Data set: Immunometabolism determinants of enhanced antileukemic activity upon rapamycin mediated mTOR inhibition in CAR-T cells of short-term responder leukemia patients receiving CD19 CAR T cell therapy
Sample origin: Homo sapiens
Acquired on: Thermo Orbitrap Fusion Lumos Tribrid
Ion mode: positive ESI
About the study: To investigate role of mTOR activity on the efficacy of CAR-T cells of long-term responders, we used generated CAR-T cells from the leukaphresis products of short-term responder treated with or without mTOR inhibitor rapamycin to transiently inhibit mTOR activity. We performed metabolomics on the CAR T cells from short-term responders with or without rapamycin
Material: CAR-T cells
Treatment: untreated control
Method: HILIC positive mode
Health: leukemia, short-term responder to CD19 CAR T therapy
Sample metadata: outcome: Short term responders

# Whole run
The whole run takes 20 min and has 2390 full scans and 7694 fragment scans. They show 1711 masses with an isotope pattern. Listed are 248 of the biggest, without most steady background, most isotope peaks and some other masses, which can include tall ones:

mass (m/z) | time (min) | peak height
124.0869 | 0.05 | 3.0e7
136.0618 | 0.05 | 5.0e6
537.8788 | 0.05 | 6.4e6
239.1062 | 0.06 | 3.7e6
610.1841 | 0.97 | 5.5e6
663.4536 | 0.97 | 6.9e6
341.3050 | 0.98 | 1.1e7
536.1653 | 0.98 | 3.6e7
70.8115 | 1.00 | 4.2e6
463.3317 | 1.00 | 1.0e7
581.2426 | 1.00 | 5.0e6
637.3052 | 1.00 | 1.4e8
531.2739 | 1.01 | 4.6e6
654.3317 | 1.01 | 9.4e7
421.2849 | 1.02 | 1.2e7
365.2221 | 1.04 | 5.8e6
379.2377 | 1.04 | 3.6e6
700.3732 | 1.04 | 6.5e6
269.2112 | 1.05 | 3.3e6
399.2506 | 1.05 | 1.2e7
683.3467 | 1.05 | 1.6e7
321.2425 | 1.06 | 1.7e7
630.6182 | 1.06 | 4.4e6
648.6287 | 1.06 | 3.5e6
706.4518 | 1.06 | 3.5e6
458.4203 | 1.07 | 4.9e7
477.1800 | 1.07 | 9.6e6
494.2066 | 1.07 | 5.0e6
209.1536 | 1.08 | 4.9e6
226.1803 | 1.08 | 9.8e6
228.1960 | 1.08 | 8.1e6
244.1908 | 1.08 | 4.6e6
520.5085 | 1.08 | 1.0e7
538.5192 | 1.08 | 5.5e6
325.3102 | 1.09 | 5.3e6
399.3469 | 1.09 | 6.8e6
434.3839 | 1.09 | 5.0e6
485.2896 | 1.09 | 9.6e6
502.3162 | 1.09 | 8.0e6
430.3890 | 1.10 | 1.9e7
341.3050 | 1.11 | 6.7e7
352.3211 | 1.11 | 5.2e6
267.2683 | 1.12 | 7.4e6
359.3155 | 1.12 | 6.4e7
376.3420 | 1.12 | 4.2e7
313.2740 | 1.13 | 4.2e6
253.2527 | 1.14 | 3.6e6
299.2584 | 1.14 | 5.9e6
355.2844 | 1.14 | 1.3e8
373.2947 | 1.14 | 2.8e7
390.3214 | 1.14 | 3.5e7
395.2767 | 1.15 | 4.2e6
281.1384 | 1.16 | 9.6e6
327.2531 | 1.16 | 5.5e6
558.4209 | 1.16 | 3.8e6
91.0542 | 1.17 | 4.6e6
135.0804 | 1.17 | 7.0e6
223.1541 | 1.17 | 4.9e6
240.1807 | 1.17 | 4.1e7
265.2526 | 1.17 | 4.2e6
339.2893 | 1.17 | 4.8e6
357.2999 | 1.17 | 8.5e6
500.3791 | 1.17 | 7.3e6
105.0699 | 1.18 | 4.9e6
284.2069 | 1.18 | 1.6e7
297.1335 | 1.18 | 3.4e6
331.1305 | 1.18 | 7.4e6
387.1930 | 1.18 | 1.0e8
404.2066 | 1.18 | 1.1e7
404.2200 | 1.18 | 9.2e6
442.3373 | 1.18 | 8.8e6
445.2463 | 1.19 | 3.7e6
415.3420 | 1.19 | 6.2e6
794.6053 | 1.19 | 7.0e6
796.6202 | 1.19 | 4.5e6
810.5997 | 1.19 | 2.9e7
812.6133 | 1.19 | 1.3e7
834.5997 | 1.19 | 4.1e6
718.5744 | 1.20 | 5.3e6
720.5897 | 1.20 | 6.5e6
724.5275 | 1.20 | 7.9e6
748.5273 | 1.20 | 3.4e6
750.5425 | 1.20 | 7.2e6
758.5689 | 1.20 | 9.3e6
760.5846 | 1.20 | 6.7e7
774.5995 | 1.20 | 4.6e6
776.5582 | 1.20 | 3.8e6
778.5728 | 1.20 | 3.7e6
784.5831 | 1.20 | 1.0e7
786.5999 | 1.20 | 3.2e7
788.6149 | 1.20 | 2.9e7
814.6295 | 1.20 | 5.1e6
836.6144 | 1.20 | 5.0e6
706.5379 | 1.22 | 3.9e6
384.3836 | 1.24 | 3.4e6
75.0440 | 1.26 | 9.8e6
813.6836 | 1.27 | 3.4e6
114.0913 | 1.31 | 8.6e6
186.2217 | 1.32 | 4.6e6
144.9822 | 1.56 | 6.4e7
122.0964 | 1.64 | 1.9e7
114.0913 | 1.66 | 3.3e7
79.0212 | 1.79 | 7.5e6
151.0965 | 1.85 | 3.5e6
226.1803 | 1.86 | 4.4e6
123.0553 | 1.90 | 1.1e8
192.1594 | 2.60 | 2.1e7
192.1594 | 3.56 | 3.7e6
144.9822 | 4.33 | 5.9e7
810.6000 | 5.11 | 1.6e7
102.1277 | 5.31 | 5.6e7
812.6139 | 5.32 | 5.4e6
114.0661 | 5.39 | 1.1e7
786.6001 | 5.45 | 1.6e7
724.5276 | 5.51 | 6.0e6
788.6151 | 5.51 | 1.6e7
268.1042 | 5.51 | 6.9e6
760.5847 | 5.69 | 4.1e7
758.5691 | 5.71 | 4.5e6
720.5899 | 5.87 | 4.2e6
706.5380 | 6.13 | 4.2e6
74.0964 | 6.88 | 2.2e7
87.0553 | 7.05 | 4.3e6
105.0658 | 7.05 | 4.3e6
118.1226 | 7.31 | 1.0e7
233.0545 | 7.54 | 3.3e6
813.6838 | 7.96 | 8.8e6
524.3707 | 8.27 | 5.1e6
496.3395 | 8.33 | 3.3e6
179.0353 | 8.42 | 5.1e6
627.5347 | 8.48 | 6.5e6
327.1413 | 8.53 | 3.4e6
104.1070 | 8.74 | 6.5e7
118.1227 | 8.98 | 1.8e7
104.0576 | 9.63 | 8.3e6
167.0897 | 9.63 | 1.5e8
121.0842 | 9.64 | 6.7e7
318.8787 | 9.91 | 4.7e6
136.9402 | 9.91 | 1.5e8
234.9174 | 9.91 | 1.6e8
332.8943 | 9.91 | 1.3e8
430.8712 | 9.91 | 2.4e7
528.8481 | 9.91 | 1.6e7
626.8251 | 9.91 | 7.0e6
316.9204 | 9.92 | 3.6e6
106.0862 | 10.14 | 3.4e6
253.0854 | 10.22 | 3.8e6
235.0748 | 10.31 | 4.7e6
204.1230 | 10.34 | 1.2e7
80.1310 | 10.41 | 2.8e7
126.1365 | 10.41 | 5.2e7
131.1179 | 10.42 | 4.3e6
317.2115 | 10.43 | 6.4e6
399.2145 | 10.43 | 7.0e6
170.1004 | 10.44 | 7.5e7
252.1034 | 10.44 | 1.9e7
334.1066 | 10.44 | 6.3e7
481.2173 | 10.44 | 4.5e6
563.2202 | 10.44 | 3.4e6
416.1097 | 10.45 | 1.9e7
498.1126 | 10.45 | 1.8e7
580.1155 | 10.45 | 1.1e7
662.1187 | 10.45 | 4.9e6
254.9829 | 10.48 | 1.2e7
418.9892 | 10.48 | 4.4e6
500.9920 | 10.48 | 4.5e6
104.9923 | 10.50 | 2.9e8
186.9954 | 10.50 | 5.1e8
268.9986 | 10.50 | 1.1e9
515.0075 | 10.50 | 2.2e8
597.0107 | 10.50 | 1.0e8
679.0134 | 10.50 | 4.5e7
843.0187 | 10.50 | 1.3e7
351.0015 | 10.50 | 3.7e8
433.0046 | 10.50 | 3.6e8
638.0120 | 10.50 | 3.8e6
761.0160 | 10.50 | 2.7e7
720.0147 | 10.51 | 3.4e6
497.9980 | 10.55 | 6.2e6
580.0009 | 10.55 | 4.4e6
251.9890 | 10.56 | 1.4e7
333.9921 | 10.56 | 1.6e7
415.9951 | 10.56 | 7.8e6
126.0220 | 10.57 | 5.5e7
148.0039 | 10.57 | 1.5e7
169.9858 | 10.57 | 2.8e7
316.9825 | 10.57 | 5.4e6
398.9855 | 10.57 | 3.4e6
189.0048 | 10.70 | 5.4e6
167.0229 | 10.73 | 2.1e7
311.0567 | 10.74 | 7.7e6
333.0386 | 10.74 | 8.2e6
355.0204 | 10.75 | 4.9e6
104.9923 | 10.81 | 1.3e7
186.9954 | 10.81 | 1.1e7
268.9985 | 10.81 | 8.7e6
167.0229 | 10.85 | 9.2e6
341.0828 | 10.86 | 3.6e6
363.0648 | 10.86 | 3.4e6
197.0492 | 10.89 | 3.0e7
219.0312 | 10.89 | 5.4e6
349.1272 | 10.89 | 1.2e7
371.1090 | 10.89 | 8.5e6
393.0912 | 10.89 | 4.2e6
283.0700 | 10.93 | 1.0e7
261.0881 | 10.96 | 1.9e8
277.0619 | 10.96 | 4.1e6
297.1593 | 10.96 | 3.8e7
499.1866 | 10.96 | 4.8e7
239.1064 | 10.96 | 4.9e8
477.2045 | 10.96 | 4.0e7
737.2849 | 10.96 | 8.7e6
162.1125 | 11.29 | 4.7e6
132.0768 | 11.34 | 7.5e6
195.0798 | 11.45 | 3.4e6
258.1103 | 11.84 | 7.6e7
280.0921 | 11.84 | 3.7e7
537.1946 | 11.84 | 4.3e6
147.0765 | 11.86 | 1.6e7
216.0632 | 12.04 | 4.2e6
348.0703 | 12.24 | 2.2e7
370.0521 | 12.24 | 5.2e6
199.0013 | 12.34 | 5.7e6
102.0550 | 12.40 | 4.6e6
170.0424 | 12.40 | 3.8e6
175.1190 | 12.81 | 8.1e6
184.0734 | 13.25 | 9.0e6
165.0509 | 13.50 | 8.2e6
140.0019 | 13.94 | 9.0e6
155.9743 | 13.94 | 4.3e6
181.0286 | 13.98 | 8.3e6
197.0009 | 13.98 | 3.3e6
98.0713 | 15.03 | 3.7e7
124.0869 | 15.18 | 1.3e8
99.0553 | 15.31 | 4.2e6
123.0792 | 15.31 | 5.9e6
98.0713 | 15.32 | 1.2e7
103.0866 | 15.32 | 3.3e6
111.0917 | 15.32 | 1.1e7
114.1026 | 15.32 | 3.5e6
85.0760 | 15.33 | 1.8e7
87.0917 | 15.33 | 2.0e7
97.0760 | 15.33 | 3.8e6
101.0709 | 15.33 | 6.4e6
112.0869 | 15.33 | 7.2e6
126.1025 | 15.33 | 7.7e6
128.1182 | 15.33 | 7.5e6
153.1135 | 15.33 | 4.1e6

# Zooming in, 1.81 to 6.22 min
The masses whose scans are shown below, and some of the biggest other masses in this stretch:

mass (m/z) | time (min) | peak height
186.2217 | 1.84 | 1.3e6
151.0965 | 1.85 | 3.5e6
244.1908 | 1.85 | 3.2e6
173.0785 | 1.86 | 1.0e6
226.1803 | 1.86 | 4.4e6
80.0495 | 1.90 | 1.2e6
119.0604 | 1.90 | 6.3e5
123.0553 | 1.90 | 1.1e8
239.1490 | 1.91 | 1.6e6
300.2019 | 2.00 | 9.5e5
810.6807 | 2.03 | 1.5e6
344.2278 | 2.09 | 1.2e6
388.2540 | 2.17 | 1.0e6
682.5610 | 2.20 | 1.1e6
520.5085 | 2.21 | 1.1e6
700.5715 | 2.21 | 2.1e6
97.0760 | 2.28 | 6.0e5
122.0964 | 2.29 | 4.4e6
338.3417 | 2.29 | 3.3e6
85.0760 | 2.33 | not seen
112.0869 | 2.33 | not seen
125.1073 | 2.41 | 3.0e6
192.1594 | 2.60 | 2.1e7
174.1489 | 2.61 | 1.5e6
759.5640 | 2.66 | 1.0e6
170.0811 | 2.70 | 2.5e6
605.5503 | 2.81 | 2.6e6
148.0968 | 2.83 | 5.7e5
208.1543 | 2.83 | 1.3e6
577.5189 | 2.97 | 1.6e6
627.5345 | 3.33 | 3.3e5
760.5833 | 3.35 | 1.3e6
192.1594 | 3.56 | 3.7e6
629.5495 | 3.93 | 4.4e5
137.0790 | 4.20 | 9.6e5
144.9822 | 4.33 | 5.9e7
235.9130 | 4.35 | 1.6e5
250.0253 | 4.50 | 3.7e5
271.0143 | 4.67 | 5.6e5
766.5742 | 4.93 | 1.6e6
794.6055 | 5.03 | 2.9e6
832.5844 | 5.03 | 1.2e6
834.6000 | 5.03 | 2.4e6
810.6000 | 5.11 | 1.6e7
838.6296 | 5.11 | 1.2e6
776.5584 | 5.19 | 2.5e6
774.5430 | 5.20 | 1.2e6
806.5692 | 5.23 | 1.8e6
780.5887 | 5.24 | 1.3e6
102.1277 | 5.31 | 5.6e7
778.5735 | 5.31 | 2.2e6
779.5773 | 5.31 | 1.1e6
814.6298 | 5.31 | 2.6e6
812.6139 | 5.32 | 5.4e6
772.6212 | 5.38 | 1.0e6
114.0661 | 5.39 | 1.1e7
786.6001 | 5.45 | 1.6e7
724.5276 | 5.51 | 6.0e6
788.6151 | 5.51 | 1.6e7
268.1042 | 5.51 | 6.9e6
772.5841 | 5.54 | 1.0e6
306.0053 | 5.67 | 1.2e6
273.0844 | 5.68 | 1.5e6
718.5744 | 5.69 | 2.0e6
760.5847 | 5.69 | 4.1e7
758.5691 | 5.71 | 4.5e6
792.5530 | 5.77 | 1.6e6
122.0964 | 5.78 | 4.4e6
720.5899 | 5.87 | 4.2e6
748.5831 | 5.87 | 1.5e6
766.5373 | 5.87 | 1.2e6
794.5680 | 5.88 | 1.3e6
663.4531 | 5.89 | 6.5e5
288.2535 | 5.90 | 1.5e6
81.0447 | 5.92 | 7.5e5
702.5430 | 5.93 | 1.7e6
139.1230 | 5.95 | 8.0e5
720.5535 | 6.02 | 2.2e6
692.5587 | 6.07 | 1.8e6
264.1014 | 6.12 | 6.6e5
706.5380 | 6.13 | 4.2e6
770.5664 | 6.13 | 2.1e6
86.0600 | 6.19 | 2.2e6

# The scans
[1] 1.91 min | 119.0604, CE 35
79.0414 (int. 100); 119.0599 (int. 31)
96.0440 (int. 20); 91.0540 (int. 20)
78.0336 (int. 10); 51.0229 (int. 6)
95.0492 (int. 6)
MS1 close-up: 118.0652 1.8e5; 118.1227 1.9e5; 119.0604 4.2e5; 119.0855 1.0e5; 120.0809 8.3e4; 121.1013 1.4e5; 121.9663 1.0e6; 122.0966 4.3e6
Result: Tentative composition C7H7N2+. Confidence 0.70.
Peak assignments:
- m/z 51.0229 C4H3+ (C3H4N2 lost)
- m/z 78.0336 C5H4N+ (C2H3N lost)
- m/z 79.0414 C5H5N+•
- m/z 119.0599 C7H7N2+ precursor

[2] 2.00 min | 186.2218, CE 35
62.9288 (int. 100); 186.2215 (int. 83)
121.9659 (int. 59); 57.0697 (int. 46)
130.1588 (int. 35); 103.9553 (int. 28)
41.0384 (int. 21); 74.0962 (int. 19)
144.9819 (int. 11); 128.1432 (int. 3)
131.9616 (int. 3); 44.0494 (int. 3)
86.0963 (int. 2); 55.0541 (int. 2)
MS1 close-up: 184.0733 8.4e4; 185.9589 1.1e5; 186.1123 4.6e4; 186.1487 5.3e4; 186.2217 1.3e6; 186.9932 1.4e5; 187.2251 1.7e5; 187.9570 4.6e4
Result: Ion formula C12H28N+; adduct and structure open.

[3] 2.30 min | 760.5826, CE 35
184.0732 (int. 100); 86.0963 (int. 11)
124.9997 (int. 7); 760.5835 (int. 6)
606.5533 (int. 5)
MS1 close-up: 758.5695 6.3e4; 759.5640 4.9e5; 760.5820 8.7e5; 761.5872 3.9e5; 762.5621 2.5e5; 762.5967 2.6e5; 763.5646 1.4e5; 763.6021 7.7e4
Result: Fragments are those of a phosphatidylcholine. Mass fits PC 34:1, C42H82NO8P, as [M+H]+.
Peak assignments:
- m/z 86.0963 C5H12N+
- m/z 124.9997 C2H6O4P+
- m/z 184.0732 C5H15NO4P+
- m/z 760.5835 C42H83NO8P+ precursor

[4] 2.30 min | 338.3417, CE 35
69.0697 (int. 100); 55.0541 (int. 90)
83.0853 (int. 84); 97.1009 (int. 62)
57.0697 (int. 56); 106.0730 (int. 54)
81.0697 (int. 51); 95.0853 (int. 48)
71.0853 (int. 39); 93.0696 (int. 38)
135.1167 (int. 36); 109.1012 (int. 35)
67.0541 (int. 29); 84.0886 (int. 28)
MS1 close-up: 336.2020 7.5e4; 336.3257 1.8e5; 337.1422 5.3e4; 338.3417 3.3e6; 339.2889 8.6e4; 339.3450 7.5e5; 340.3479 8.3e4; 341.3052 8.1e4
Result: Ion C22H44NO+, likely [M+H]+ of C22H43NO; structure open. Confidence 0.96.
Peak assignments:
- m/z 55.0541 C4H7+
- m/z 57.0697 C4H9+
- m/z 67.0541 C5H7+
- m/z 69.0697 C5H9+
- m/z 71.0853 C5H11+
- m/z 81.0697 C6H9+
- m/z 83.0853 C6H11+
- m/z 93.0696 C7H9+
- m/z 95.0853 C7H11+
- m/z 97.1009 C7H13+
- m/z 109.1012 C8H13+
- m/z 135.1167 C10H15+

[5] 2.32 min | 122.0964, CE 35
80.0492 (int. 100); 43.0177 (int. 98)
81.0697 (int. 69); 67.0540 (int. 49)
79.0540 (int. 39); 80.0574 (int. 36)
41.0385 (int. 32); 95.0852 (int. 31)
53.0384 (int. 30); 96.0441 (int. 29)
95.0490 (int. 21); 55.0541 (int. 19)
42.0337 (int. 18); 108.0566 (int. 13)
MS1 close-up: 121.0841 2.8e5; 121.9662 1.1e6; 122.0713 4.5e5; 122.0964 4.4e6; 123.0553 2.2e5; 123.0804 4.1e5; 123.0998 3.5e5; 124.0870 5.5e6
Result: Ion formula C8H12N+; adduct and structure open. Confidence 0.90.
Peak assignments:
- m/z 41.0385 C3H5+ (C5H7N lost)
- m/z 42.0337 C2H4N+ (C6H8 lost)
- m/z 53.0384 C4H5+ (C4H7N lost)
- m/z 55.0541 C4H7+ (C4H5N lost)
- m/z 67.0540 C5H7+ (C3H5N lost)
- m/z 79.0540 C6H7+ (C2H5N lost)
- m/z 80.0492 C5H6N+ (C3H6 lost)
- m/z 81.0697 C6H9+ (C2H3N lost)
- m/z 95.0852 C7H11+ (HCN lost)

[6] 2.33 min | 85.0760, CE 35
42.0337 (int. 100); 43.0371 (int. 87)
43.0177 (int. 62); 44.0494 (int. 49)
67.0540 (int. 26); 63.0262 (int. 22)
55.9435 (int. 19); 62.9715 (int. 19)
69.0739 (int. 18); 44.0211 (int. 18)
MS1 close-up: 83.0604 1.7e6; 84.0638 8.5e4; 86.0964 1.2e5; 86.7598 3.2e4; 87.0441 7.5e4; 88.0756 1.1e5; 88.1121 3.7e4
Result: Tentative composition C4H9N2+. The call may need more than this one scan. Much of the strong signal is not assigned to this ion.

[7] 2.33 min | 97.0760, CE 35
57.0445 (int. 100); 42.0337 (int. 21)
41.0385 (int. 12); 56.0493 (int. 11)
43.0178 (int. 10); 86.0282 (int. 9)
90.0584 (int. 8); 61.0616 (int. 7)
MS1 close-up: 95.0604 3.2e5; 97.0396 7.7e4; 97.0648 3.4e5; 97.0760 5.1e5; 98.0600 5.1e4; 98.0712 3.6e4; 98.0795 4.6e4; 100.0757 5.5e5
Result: Ion formula C5H9N2+; adduct and structure open. Confidence 0.98.
Peak assignments:
- m/z 41.0385 C3H5+ (C2H4N2 lost)
- m/z 42.0337 C2H4N+ (C3H5N lost)
- m/z 56.0493 C3H6N+ (C2H3N lost)
- m/z 57.0445 C2H5N2+ (C3H4 lost)
Chance of each structure for C5H8N2 [M+H]+:
- 10% 2-ethenyl-2,3-dihydro-1H-imidazole, C=CC1NC=CN1
- 3% N-[(Z)-prop-2-enylideneamino]ethenamine, C=CC=NNC=C
- 87% none of these

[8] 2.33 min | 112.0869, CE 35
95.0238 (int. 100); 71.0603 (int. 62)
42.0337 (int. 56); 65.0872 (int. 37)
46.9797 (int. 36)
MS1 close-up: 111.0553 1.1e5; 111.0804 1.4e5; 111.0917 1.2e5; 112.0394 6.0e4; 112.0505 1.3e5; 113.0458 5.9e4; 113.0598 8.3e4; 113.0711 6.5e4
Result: Ion formula C5H10N3+; adduct and structure open.

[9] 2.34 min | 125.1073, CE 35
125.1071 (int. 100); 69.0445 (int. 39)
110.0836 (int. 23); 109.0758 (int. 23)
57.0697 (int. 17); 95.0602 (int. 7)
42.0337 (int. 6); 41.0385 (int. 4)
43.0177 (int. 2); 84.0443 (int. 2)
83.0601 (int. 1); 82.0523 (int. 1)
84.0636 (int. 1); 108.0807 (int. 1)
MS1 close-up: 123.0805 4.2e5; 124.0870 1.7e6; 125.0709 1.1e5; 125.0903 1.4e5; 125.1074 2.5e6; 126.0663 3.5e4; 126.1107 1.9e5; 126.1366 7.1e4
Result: Ion formula C7H13N2+; adduct and structure open. Confidence 1.00.
Peak assignments:
- m/z 41.0385 C3H5+ (C4H8N2 lost)
- m/z 42.0337 C2H4N+ (C5H9N lost)
- m/z 57.0697 C4H9+ (C3H4N2 lost)
- m/z 69.0445 C3H5N2+ (C4H8 lost)
- m/z 95.0602 C5H7N2+ (C2H6 lost)
- m/z 109.0758 C6H9N2+ (CH4 lost)
- m/z 125.1071 C7H13N2+ precursor

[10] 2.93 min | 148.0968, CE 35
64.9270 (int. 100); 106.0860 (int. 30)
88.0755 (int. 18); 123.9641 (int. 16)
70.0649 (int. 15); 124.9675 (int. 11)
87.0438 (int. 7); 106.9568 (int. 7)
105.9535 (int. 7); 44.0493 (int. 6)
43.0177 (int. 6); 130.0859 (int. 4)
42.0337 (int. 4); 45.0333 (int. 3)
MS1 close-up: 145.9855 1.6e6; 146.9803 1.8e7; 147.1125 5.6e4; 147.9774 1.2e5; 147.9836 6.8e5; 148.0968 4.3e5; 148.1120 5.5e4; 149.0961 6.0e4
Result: Ion formula C6H14NO3+; adduct and structure open. Much of the strong signal is not assigned to this ion. The spectrum may be mixed.

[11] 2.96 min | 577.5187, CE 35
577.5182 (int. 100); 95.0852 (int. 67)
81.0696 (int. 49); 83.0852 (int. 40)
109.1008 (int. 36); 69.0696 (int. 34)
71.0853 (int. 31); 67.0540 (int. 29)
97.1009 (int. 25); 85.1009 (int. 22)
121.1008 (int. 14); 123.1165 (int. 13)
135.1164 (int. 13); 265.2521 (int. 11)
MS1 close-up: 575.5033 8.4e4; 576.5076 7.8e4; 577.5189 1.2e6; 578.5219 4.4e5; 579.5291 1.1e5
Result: Tentative composition C37H69O4+.
Peak assignments:
- m/z 67.0540 C5H7+
- m/z 69.0696 C5H9+
- m/z 71.0853 C5H11+
- m/z 81.0696 C6H9+
- m/z 83.0852 C6H11+
- m/z 85.1009 C6H13+
- m/z 95.0852 C7H11+
- m/z 97.1009 C7H13+
- m/z 109.1008 C8H13+
- m/z 121.1008 C9H13+
- m/z 123.1165 C9H15+
- m/z 135.1164 C10H15+
- m/z 265.2521 C18H33O+
- m/z 577.5182 C37H69O4+ precursor

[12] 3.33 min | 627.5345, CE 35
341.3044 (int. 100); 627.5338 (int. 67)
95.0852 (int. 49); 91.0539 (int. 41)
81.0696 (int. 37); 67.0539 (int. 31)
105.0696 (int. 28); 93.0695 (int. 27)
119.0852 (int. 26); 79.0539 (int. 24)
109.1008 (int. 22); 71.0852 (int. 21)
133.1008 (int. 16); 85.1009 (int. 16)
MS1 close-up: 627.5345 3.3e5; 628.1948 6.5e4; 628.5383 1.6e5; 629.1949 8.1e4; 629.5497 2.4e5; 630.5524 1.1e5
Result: Tentative composition C41H71O4+.
Peak assignments:
- m/z 67.0539 C5H7+
- m/z 71.0852 C5H11+
- m/z 79.0539 C6H7+
- m/z 81.0696 C6H9+
- m/z 85.1009 C6H13+
- m/z 91.0539 C7H7+
- m/z 93.0695 C7H9+
- m/z 95.0852 C7H11+
- m/z 105.0696 C8H9+
- m/z 109.1008 C8H13+
- m/z 119.0852 C9H11+
- m/z 133.1008 C10H13+
- m/z 341.3044 C21H41O3+
- m/z 627.5338 C41H71O4+ precursor

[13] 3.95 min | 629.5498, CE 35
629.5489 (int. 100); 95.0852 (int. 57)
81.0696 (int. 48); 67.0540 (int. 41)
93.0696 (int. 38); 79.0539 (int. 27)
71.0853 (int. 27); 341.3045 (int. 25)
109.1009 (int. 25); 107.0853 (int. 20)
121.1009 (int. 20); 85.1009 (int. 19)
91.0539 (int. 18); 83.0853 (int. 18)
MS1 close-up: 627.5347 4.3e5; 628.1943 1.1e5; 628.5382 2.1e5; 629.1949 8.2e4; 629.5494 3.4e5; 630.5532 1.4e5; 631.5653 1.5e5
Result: Tentative composition C41H73O4+. Confidence 0.74.
Peak assignments:
- m/z 67.0540 C5H7+
- m/z 71.0853 C5H11+
- m/z 79.0539 C6H7+
- m/z 81.0696 C6H9+
- m/z 83.0853 C6H11+
- m/z 85.1009 C6H13+
- m/z 91.0539 C7H7+
- m/z 93.0696 C7H9+
- m/z 95.0852 C7H11+
- m/z 107.0853 C8H11+
- m/z 109.1009 C8H13+
- m/z 121.1009 C9H13+
- m/z 341.3045 C21H41O3+
- m/z 629.5489 C41H73O4+ precursor

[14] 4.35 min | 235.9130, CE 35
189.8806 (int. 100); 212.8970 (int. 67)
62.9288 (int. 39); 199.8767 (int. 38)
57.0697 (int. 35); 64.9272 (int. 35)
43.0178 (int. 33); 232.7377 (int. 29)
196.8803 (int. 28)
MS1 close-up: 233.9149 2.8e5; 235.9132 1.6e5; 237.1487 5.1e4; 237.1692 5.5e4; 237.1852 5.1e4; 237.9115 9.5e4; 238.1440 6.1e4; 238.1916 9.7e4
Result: Reads as inorganic or metal-containing ion. Confidence 0.80.

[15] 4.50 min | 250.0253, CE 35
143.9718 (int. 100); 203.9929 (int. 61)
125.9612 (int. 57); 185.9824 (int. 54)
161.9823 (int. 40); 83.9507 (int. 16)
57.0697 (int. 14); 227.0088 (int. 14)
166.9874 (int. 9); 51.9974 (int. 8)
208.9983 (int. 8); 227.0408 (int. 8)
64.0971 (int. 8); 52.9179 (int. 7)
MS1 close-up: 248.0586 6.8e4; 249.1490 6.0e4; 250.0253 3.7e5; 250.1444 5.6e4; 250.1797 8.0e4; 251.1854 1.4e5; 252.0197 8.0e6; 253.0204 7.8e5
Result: Reads as inorganic or metal-containing ion. Confidence 0.80.

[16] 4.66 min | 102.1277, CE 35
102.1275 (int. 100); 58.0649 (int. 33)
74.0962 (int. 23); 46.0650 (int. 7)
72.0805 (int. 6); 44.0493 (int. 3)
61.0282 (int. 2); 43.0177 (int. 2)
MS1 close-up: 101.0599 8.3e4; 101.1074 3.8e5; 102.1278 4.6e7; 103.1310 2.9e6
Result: [M+H]+ of C6H15N; best candidate, uncertain: Triethylamine, CCN(CC)CC. Confidence 0.63.
Peak assignments:
- m/z 44.0493 C2H6N+ (C4H10 lost)
- m/z 46.0650 C2H8N+ (C4H8 lost)
- m/z 58.0649 C3H8N+ (C3H8 lost)
- m/z 72.0805 C4H10N+ (C2H6 lost)
- m/z 74.0962 C4H12N+ (C2H4 lost)
- m/z 102.1275 C6H16N+ precursor
Chance of each structure for C6H15N [M+H]+:
- 63% Triethylamine, CCN(CC)CC
- 37% none of these

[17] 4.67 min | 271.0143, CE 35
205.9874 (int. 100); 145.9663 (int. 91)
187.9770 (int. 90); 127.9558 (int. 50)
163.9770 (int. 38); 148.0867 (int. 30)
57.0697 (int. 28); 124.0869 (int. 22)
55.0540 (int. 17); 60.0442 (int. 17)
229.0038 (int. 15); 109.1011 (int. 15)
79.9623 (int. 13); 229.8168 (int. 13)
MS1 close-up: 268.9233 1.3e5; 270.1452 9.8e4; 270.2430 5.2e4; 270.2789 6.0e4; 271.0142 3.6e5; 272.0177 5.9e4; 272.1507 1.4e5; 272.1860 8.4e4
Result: Reads as inorganic or metal-containing ion. Confidence 0.80.

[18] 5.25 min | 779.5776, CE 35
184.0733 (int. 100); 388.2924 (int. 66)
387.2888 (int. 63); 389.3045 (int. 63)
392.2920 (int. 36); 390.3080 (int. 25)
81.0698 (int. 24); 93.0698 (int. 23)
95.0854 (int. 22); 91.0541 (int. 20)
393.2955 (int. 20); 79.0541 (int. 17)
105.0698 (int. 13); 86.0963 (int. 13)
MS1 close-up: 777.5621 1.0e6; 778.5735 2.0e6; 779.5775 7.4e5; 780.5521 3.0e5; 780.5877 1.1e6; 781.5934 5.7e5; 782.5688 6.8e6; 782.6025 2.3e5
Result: Ion formula C45H81NO7P+; adduct and structure open. The selected precursor is its M+1 isotope peak. Confidence 0.96.

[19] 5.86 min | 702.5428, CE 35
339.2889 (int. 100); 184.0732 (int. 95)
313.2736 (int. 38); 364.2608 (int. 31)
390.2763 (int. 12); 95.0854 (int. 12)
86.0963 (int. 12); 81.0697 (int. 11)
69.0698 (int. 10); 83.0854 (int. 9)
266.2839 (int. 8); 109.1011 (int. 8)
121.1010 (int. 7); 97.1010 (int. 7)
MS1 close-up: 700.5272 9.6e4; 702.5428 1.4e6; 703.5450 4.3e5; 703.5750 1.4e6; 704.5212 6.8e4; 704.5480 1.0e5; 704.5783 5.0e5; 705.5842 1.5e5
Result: Ion formula C39H77NO7P+; adduct and structure open. Confidence 1.00.
Peak assignments:
- m/z 69.0698 C5H9+
- m/z 81.0697 C6H9+
- m/z 83.0854 C6H11+
- m/z 86.0963 C5H12N+
- m/z 95.0854 C7H11+
- m/z 97.1010 C7H13+
- m/z 109.1011 C8H13+
- m/z 121.1010 C9H13+
- m/z 184.0732 C5H15NO4P+
- m/z 266.2839 C18H36N+
- m/z 313.2736 C19H37O3+
- m/z 339.2889 C21H39O3+
- m/z 364.2608 C18H39NO4P+
- m/z 390.2763 C20H41NO4P+

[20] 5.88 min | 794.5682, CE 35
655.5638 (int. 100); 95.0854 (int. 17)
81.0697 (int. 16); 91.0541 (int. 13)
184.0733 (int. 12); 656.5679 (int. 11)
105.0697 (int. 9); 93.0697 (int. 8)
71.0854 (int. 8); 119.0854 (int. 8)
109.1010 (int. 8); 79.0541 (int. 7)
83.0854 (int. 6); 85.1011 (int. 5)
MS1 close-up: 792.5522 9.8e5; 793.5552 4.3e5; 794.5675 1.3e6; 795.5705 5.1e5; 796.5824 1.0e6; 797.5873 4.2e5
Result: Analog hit: PE 40:4 | [M+H]+ | delta -2.0157 | -H2. Formula C45H80NO8P, [M+H]+. Reads as two fewer hydrogens (one more ring or double bond). The scaffold is a hypothesis.
Peak assignments:
- m/z 91.0541 C7H7+
- m/z 93.0697 C7H9+
- m/z 95.0854 C7H11+
- m/z 105.0697 C8H9+
- m/z 109.1010 C8H13+
- m/z 119.0854 C9H11+
- m/z 184.0733 C5H15NO4P+
- m/z 655.5638 C43H75O4+ (C2H6NO4P lost)

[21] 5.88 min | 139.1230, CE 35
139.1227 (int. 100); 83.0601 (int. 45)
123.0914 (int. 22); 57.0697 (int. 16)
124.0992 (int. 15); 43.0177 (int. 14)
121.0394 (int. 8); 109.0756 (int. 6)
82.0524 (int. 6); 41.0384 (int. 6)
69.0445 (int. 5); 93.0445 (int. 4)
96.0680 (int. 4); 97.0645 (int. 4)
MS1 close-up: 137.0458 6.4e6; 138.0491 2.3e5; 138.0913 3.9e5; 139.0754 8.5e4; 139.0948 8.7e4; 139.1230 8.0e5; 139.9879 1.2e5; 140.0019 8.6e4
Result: Ion formula C8H15N2+; adduct and structure open. Confidence 0.99.
Peak assignments:
- m/z 41.0384 C3H5+ (C5H10N2 lost)
- m/z 57.0697 C4H9+ (C4H6N2 lost)
- m/z 69.0445 C3H5N2+ (C5H10 lost)
- m/z 83.0601 C4H7N2+ (C4H8 lost)
- m/z 109.0756 C6H9N2+ (C2H6 lost)
- m/z 123.0914 C7H11N2+ (CH4 lost)
- m/z 139.1227 C8H15N2+ precursor

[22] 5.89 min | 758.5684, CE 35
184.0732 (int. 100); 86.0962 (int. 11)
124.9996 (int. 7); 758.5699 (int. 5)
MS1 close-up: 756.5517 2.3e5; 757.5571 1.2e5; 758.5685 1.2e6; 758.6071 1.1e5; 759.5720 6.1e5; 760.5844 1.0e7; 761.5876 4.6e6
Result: [M+H]+ of PC 34:2, C42H80NO8P. Confidence 0.97.
Peak assignments:
- m/z 86.0962 C5H12N+
- m/z 124.9996 C2H6O4P+
- m/z 184.0732 C5H15NO4P+
- m/z 758.5699 C42H81NO8P+ precursor

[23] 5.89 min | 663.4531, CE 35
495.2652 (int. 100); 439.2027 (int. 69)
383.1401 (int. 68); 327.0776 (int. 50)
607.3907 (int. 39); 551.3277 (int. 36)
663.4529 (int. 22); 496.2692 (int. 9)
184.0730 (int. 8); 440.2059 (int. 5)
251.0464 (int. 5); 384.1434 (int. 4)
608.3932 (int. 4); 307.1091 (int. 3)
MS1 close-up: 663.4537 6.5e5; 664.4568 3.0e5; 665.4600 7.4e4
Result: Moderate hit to Tris(2,4-di-tert-butylphenyl)phosphate, CC(C)(C)c1ccc(OP(=O)(Oc2ccc(C(C)(C)C)cc2C(C)(C)C)Oc2ccc(C(C)(C)C)cc2C(C)(C)C)c(C(C)(C)C)c1; C42H63O4P as [M+H]+. The formula is firmer than the structure.
Peak assignments:
- m/z 327.0776 C18H16O4P+
- m/z 383.1401 C22H24O4P+
- m/z 439.2027 C26H32O4P+
- m/z 495.2652 C30H40O4P+ (C12H24 lost)
- m/z 551.3277 C34H48O4P+ (C8H16 lost)
- m/z 607.3907 C38H56O4P+ (C4H8 lost)
- m/z 663.4529 C42H64O4P+ precursor

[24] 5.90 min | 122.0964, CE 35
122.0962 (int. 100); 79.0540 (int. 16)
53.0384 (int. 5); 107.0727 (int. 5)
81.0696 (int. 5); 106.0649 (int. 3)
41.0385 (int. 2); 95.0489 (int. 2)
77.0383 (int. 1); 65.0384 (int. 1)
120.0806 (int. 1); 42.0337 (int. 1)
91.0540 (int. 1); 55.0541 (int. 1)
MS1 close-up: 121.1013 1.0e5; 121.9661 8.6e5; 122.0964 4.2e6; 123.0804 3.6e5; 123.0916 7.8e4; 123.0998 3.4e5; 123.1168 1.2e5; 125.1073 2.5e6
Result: Ion C8H12N+, likely [M+H]+ of C8H11N; structure open. Confidence 0.97. Class: Pyridines and derivatives.
Peak assignments:
- m/z 41.0385 C3H5+ (C5H7N lost)
- m/z 42.0337 C2H4N+ (C6H8 lost)
- m/z 53.0384 C4H5+ (C4H7N lost)
- m/z 65.0384 C5H5+ (C3H7N lost)
- m/z 77.0383 C6H5+ (C2H7N lost)
- m/z 79.0540 C6H7+ (C2H5N lost)
- m/z 81.0696 C6H9+ (C2H3N lost)
- m/z 106.0649 C7H8N+ (CH4 lost)
- m/z 107.0727 C7H9N+•
- m/z 122.0962 C8H12N+ precursor
Chance of each structure for C8H11N [M+H]+:
- 31% 2,4,6-Trimethylpyridine, Cc1cc(C)nc(C)c1
- 6% 2,3,6-trimethylpyridine, Cc1ccc(C)c(C)n1
- 63% none of these

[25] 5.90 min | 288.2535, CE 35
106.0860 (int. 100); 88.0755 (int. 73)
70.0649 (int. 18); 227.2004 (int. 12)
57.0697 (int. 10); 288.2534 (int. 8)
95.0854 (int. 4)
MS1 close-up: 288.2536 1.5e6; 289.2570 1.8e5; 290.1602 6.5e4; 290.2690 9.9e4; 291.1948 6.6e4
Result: C16H33NO3, seen as [M+H]+. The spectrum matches Lauryl diethanolamide, CCCCCCCCCCCC(=O)N(CCO)CCO (MSI level 2). Chain isomers are possible.
Peak assignments:
- m/z 57.0697 C4H9+
- m/z 70.0649 C4H8N+
- m/z 88.0755 C4H10NO+
- m/z 95.0854 C7H11+
- m/z 106.0860 C4H12NO2+ (C12H22O lost)
- m/z 227.2004 C14H27O2+ (C2H7NO lost)
- m/z 288.2534 C16H34NO3+ precursor

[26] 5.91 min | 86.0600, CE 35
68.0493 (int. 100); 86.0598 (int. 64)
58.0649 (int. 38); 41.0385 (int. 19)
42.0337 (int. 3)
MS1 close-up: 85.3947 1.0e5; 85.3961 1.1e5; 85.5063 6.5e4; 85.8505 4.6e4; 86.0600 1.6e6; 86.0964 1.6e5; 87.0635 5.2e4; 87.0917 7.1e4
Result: Ion formula C4H8NO+; adduct and structure open. Confidence 1.00.
Peak assignments:
- m/z 41.0385 C3H5+ (CH3NO lost)
- m/z 58.0649 C3H8N+ (CO lost)
- m/z 68.0493 C4H6N+ (H2O lost)
- m/z 86.0598 C4H8NO+ precursor

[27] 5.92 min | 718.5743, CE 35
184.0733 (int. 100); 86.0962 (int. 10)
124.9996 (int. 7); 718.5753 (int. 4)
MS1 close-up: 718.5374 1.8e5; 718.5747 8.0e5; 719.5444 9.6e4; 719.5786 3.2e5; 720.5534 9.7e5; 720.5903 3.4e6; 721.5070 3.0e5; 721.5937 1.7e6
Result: [M+H]+ of PC O-32:1, C40H80NO7P (rule-based lipid annotation).
Peak assignments:
- m/z 86.0962 C5H12N+
- m/z 124.9996 C2H6O4P+
- m/z 184.0733 C5H15NO4P+
- m/z 718.5753 C40H81NO7P+ precursor

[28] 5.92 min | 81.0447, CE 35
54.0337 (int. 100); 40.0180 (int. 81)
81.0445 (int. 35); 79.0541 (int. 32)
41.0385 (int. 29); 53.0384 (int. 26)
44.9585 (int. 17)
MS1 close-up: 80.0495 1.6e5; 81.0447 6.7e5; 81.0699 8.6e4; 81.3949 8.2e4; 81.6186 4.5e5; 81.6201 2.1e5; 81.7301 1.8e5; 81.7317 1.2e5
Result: Ion formula C4H5N2+; adduct and structure open. Confidence 1.00.
Peak assignments:
- m/z 40.0180 C2H2N+ (C2H3N lost)
- m/z 41.0385 C3H5+ (CN2 lost)
- m/z 54.0337 C3H4N+ (HCN lost)
- m/z 81.0445 C4H5N2+ precursor

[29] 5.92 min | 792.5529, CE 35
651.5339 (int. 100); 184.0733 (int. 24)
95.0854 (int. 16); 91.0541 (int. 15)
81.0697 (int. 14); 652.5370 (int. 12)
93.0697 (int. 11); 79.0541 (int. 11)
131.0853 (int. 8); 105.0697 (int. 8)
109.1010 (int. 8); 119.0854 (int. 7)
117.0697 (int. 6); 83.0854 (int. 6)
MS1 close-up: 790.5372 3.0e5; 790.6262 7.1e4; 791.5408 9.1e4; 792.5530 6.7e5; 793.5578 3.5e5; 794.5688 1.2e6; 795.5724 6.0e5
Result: Ion formula C45H79NO8P+; adduct and structure open. Confidence 1.00. Class: Glycerophospholipids.
Peak assignments:
- m/z 79.0541 C6H7+
- m/z 81.0697 C6H9+
- m/z 83.0854 C6H11+
- m/z 91.0541 C7H7+
- m/z 93.0697 C7H9+
- m/z 95.0854 C7H11+
- m/z 105.0697 C8H9+
- m/z 109.1010 C8H13+
- m/z 117.0697 C9H9+
- m/z 119.0854 C9H11+
- m/z 131.0853 C10H11+
- m/z 184.0733 C5H15NO4P+
- m/z 651.5339 C43H71O4+ (C2H8NO4P lost)

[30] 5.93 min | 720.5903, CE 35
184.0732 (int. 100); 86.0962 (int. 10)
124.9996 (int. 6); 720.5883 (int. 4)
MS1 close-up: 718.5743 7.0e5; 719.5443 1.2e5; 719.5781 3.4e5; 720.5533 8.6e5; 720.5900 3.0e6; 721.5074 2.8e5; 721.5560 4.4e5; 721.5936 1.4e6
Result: [M+H]+ of PC O-32:0, C40H82NO7P (rule-based lipid annotation). Only the total of carbons and double bonds is known.
Peak assignments:
- m/z 86.0962 C5H12N+
- m/z 124.9996 C2H6O4P+
- m/z 184.0732 C5H15NO4P+
- m/z 720.5883 C40H83NO7P+ precursor

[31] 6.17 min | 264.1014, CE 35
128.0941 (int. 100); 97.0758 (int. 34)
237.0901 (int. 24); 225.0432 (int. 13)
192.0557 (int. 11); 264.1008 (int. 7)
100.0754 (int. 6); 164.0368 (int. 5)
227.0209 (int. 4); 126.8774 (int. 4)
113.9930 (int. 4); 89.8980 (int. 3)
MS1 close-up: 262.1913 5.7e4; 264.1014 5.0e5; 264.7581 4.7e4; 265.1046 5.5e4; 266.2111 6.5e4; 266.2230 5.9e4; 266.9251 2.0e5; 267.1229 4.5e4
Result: Losses from the precursor: HCN to 237.0901. Candidate ion formulas, none certain: C9H18N3O4S+ 0.73. Assuming C9H18N3O4S+: assigned product ions: 237.0901 C8H17N2O4S+, 164.0368 C5H10NO3S+, 100.0754 C5H10NO+, 97.0758 C5H9N2+. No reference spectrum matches.

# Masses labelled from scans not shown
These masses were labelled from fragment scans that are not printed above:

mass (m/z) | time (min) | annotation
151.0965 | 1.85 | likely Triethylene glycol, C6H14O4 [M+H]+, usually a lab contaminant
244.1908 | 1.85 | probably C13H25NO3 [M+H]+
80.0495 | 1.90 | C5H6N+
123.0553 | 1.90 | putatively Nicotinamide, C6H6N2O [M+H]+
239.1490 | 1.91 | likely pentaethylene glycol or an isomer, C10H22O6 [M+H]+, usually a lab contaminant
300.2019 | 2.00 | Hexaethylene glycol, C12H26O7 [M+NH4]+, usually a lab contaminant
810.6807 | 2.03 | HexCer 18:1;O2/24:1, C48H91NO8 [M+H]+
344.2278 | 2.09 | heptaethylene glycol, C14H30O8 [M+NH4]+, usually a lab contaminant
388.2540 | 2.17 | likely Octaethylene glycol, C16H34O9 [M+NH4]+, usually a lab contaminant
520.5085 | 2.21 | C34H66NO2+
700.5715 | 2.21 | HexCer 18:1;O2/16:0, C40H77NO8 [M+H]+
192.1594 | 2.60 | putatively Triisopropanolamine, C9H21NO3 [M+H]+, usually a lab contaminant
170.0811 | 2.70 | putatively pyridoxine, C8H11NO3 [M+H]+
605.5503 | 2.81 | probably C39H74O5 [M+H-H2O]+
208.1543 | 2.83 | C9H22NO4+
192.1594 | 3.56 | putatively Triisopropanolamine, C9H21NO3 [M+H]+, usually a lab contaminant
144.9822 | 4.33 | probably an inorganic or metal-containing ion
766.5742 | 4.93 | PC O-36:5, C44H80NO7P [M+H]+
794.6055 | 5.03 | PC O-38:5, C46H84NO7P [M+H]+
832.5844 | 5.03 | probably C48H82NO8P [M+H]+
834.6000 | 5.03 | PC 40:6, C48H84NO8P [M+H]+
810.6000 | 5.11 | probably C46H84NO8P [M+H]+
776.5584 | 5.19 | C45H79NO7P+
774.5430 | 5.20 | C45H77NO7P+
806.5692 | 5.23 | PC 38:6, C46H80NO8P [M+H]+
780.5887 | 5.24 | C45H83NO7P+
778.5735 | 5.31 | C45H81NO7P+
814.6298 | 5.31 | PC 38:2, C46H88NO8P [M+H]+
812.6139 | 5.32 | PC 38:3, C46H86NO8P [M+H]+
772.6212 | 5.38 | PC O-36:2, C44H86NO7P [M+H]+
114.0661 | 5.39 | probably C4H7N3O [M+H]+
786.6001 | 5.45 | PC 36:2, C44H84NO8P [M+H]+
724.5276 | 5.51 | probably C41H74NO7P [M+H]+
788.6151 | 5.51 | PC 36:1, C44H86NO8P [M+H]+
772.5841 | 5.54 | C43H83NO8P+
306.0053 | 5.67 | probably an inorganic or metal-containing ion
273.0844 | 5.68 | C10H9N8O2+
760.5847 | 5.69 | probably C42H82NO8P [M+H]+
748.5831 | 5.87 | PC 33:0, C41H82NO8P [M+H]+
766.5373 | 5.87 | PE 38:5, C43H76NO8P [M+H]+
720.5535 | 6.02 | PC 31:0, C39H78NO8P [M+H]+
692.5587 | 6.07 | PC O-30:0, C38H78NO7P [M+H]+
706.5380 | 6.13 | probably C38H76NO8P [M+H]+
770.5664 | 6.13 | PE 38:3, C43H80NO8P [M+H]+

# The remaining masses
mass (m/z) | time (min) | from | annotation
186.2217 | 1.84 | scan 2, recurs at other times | probably C12H28N+ (perhaps background, or a peak's tail)
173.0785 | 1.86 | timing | probably [M+Na]+ of the molecule that gives 151.0965 (likely Triethylene glycol), usually a lab contaminant
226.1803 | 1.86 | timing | probably [M+H-H2O]+ of the molecule that gives 244.1908 (C13H25NO3)
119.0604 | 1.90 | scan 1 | tentatively C7H7N2+
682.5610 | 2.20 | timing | probably [M+H-H2O]+ of the molecule that gives 700.5715 (HexCer 18:1;O2/16:0)
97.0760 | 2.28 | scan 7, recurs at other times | C5H9N2+ (perhaps background, or a peak's tail)
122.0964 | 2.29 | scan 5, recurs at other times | C8H12N+ (perhaps background, or a peak's tail)
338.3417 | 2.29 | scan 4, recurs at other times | probably C22H43NO [M+H]+ (perhaps background, or a peak's tail)
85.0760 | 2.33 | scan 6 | tentatively C4H9N2+ (the spectrum may be mixed) (not in the survey scan, so doubtful)
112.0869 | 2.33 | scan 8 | probably C5H10N3+ (not in the survey scan, so doubtful)
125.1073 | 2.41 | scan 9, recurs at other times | C7H13N2+ (perhaps background, or a peak's tail)
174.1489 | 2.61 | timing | probably [M+H-H2O]+ of the molecule that gives 192.1594 (putatively Triisopropanolamine), usually a lab contaminant
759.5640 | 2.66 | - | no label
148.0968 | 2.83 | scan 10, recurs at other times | probably C6H14NO3+ (the spectrum may be mixed) (perhaps background, or a peak's tail)
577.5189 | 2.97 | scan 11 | tentatively C37H69O4+
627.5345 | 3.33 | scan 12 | tentatively C41H71O4+
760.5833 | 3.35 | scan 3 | PC 34:1, C42H82NO8P [M+H]+
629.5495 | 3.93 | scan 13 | tentatively C41H73O4+
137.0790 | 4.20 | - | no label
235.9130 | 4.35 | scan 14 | probably an inorganic or metal-containing ion
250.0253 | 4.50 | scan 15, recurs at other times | probably an inorganic or metal-containing ion (perhaps background, or a peak's tail)
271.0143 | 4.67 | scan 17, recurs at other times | probably an inorganic or metal-containing ion (perhaps background, or a peak's tail)
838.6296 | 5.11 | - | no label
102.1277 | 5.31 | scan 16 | tentatively Triethylamine, C6H15N [M+H]+, usually a lab contaminant
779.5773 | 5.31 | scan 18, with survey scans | probably an isotope peak of 778.5735
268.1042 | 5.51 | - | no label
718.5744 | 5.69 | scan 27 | PC O-32:1, C40H80NO7P [M+H]+
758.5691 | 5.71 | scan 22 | PC 34:2, C42H80NO8P [M+H]+
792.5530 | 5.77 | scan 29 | C45H79NO8P+
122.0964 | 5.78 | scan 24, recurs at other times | probably C8H11N [M+H]+ (perhaps background, or a peak's tail)
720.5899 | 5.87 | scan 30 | PC O-32:0, C40H82NO7P [M+H]+
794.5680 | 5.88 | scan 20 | probably C45H80NO8P [M+H]+
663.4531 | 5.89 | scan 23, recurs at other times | tentatively Tris(2,4-di-tert-butylphenyl)phosphate or an isomer, C42H63O4P [M+H]+, usually a lab contaminant (perhaps background, or a peak's tail)
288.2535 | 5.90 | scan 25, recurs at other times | putatively Lauryl diethanolamide or an isomer, C16H33NO3 [M+H]+, usually a lab contaminant (perhaps background, or a peak's tail)
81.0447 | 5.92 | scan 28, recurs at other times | C4H5N2+ (perhaps background, or a peak's tail)
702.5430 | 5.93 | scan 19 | C39H77NO7P+
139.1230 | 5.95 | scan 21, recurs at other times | C8H15N2+ (perhaps background, or a peak's tail)
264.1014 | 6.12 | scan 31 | no label
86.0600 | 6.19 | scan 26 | C4H8NO+

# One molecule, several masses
- At 1.85 min, 2 masses probably come from one molecule, likely Triethylene glycol (C6H14O4), usually a lab contaminant: 151.0965 [M+H]+ and 173.0785 [M+Na]+.
- At 1.85 min, 2 masses probably come from one molecule, C13H25NO3: 244.1908 [M+H]+ and 226.1803 [M+H-H2O]+.
- At 2.21 min, 2 masses probably come from one molecule, HexCer 18:1;O2/16:0 (C40H77NO8): 700.5715 [M+H]+ and 682.5610 [M+H-H2O]+.
- At 2.60 min, 2 masses probably come from one molecule, putatively Triisopropanolamine (C9H21NO3), usually a lab contaminant: 192.1594 [M+H]+ and 174.1489 [M+H-H2O]+.